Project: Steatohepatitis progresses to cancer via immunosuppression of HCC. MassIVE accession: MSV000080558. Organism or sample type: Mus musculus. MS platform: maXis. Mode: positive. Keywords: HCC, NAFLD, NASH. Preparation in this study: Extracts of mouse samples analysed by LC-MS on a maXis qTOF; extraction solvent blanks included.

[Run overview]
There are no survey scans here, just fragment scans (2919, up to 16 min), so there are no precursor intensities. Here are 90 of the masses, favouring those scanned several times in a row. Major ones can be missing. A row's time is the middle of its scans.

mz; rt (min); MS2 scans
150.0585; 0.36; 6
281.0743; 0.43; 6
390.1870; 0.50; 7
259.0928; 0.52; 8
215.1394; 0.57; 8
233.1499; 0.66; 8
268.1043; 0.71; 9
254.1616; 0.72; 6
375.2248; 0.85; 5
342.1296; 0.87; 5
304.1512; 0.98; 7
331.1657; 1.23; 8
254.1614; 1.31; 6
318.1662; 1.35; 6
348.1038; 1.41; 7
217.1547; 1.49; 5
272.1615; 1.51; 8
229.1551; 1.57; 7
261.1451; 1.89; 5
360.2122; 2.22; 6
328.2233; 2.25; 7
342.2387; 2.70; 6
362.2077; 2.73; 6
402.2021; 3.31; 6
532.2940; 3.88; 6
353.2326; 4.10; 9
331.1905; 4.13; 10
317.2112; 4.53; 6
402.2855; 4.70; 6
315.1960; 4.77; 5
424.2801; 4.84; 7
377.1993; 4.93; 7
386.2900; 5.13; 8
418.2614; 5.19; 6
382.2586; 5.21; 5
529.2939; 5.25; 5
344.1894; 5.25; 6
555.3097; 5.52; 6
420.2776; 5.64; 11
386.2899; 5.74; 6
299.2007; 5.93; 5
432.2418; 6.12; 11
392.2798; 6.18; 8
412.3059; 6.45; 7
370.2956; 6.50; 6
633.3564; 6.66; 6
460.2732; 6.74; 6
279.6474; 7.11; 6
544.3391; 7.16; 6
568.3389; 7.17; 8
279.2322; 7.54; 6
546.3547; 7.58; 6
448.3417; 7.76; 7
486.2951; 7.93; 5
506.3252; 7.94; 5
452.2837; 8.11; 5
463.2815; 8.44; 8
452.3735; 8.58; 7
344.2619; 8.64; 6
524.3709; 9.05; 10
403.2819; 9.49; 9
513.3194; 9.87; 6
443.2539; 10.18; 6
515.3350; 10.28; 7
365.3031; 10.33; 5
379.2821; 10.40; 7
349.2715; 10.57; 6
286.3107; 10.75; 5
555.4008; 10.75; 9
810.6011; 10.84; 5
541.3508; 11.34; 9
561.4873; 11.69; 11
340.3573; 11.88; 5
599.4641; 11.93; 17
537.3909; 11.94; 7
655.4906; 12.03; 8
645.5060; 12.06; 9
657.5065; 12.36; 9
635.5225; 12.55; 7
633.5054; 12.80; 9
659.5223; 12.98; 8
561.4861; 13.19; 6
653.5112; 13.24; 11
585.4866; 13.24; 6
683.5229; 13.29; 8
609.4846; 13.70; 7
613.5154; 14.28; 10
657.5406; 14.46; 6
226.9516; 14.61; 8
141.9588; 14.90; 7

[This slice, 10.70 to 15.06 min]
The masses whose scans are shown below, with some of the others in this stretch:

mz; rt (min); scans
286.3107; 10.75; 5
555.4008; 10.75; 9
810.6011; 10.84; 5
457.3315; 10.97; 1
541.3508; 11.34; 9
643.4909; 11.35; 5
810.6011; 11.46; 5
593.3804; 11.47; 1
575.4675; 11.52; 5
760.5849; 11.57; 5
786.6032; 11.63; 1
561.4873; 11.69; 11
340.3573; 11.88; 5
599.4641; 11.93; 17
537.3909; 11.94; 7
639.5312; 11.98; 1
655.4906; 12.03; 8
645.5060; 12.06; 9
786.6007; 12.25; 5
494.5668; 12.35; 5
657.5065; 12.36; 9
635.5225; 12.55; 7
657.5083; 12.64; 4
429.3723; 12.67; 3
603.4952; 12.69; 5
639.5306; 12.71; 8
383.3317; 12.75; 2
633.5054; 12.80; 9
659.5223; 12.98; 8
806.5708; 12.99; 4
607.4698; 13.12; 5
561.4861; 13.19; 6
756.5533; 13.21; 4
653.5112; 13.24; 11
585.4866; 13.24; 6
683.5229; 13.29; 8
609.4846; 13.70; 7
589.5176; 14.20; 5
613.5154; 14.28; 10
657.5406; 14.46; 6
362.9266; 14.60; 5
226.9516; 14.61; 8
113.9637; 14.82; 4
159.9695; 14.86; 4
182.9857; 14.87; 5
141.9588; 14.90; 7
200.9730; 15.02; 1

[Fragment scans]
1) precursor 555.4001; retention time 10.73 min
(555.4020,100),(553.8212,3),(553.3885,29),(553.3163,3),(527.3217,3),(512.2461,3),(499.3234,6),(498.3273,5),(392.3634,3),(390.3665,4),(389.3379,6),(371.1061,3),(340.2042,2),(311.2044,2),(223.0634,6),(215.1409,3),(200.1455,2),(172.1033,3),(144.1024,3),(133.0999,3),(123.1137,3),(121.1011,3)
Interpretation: Fragments with one fitting formula: 144.1024 C7H14NO2+, 121.1011 C9H13+.

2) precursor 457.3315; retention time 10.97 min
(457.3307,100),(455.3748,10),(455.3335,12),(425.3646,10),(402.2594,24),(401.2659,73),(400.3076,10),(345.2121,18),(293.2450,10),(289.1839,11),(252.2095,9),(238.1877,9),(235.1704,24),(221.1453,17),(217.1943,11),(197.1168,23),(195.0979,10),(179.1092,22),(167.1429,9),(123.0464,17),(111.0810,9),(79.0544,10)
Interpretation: Tentative composition C29H45O4+. This scan alone may not settle the call.

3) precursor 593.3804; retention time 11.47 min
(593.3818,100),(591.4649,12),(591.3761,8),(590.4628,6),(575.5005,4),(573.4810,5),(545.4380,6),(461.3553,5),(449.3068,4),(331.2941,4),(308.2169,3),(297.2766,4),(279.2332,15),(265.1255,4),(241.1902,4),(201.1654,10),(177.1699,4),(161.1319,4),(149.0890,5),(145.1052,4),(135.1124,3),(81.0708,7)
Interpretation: Fragments with one fitting formula: 161.1319 C12H17+, 135.1124 C5H15N2O2+, 81.0708 C6H9+.

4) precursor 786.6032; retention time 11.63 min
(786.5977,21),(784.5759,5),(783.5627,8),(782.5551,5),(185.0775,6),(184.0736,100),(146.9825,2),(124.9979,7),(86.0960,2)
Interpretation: Ion formula C44H85NO8P+; adduct and structure open. Estimated probability 0.95. Class: Glycerophospholipids. This scan alone may not settle the call.
Annotated peaks:
184.0736 C5H15NO4P+
786.5977 C44H85NO8P+ precursor

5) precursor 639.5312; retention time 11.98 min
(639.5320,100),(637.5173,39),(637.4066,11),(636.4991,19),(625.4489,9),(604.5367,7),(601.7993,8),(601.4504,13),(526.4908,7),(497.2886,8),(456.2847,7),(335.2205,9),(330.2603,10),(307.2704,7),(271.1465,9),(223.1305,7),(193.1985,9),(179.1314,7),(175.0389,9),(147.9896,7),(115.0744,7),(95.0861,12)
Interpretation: Tentative composition C40H72NaO4+. This ion alone may not settle the call.

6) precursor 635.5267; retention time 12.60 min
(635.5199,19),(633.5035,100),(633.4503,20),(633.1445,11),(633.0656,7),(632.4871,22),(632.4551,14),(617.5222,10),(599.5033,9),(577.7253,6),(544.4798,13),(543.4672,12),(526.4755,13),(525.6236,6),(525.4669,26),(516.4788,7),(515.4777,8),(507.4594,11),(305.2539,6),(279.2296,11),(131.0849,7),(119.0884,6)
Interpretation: Ion formula C39H71O6+; adduct and structure open. This scan alone may not settle the call.

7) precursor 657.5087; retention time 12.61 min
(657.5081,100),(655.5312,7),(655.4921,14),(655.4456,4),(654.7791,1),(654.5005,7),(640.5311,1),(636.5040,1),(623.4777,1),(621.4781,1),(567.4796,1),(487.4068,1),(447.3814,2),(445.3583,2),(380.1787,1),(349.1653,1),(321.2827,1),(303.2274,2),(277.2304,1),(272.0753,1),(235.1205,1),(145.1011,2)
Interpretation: Tentative composition C39H70NaO6+. This scan alone may not settle the call.

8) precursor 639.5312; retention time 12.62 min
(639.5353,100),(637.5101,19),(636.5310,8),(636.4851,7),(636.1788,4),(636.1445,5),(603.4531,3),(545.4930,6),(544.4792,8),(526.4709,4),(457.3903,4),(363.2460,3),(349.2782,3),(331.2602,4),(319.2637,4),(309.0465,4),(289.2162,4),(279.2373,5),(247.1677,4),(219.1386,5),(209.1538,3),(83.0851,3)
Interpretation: Fragments with one fitting formula: 83.0851 C6H11+.

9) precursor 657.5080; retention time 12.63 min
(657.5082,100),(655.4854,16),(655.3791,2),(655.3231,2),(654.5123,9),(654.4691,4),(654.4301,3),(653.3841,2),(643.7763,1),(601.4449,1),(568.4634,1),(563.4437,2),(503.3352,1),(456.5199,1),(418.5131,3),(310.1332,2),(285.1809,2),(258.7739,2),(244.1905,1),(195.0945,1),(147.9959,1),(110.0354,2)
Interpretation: Tentative composition C39H70NaO6+. This scan alone may not settle the call.

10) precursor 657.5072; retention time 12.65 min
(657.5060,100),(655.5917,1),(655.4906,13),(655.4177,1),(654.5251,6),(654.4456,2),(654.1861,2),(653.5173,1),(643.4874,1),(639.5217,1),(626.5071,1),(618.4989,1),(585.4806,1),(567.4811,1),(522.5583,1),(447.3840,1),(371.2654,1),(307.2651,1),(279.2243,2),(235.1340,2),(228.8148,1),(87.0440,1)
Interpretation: Tentative composition C39H70NaO6+. This scan alone may not settle the call.

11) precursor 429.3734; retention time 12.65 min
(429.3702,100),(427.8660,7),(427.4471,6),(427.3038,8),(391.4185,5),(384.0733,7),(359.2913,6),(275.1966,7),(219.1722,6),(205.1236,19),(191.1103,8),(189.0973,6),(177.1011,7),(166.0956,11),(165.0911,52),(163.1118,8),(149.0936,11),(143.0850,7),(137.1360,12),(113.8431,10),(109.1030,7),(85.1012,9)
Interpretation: Ion formula C29H49O2+; adduct and structure open.

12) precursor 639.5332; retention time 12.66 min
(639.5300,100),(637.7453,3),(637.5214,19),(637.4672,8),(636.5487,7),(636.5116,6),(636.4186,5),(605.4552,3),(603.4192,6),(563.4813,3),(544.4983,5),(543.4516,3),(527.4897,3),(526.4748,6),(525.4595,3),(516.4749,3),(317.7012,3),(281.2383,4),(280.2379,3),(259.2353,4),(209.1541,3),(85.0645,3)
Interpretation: Tentative composition C40H72NaO4+. This ion alone may not settle the call.

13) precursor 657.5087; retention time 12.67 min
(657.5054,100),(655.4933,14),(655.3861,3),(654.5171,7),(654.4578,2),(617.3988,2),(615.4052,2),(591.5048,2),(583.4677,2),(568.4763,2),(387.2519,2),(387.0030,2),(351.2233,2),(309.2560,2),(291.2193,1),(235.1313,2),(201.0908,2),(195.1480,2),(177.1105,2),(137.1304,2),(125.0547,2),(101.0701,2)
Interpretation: Tentative composition C39H70NaO6+. This scan alone may not settle the call.

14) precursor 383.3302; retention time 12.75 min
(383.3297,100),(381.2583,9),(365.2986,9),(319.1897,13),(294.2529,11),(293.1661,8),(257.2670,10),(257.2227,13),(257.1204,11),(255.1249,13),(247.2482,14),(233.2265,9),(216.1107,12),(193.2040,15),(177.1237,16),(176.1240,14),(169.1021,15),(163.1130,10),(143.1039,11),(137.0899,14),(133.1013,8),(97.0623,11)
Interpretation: Tentative composition C27H43O+. This scan alone may not settle the call.

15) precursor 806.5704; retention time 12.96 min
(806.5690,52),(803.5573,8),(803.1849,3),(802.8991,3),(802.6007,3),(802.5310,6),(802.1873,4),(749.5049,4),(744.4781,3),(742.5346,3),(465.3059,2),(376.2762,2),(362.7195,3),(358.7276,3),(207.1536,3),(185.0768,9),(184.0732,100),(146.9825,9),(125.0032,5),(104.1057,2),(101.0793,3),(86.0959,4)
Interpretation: C46H81NO8P+; most likely C46H80NO8P as [M+H]+. No structure assigned. Estimated probability 0.88. Class: Glycerophospholipids. This scan alone may not settle the call.
Annotated peaks:
184.0732 C5H15NO4P+
806.5690 C46H81NO8P+ precursor

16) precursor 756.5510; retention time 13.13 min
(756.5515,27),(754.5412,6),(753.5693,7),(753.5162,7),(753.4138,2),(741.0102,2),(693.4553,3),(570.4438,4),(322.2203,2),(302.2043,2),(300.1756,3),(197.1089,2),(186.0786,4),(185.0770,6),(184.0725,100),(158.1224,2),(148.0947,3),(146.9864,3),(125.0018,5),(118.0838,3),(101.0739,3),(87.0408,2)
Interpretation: C42H79NO8P+; most likely C42H78NO8P as [M+H]+. No structure assigned. Estimated probability 0.91. Class: Glycerophospholipids.
Annotated peaks:
184.0725 C5H15NO4P+
756.5515 C42H79NO8P+ precursor

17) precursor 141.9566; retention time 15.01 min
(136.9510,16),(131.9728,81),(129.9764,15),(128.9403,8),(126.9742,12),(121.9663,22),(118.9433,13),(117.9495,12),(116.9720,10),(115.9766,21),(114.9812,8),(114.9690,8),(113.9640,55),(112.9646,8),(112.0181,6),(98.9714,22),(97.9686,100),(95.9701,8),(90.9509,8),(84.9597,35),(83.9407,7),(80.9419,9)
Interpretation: Reads as inorganic or metal-containing ion. This scan alone may not settle the call. Estimated probability 0.55.

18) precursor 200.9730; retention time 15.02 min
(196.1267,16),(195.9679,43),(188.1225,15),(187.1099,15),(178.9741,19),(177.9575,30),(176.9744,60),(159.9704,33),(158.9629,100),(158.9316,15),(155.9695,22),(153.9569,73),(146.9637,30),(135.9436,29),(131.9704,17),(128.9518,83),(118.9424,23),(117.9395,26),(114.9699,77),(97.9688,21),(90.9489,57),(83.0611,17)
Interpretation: Reads as inorganic or metal-containing ion. This scan alone may not settle the call. Estimated probability 0.73.

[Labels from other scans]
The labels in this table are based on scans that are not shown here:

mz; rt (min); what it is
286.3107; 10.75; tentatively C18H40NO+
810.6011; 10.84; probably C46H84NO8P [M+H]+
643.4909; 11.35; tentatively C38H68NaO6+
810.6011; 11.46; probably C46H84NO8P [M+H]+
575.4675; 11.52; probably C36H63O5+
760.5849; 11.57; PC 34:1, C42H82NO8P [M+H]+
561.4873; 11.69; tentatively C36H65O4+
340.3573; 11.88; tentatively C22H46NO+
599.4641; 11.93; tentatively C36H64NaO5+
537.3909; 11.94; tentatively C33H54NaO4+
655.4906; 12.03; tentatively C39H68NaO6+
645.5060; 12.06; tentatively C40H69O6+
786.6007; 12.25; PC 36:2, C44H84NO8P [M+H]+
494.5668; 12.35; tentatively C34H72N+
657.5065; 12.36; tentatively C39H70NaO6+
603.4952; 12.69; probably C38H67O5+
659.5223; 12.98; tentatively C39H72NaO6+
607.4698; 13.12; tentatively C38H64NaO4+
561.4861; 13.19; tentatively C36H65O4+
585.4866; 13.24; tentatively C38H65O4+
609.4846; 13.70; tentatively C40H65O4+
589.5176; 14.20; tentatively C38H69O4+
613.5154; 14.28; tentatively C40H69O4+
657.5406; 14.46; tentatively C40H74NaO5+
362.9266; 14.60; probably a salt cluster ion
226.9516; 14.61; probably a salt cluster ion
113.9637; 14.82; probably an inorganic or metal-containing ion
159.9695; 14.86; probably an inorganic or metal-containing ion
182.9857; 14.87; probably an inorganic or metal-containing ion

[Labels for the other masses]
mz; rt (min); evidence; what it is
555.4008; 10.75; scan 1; no label
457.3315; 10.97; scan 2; tentatively C29H45O4+
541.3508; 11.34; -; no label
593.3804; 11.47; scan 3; no label
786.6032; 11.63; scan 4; probably C44H85NO8P+
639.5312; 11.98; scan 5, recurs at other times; tentatively C40H72NaO4+ (perhaps background, or a peak's tail)
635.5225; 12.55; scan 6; probably C39H71O6+
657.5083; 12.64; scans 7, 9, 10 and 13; tentatively C39H70NaO6+
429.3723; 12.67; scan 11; probably C29H49O2+
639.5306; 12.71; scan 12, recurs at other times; tentatively C40H72NaO4+ (perhaps background, or a peak's tail)
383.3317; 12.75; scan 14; tentatively C27H43O+
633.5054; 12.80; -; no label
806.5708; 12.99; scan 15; probably C46H80NO8P [M+H]+
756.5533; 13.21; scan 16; probably C42H78NO8P [M+H]+
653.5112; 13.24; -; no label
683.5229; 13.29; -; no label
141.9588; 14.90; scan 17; probably an inorganic or metal-containing ion
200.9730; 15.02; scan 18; probably an inorganic or metal-containing ion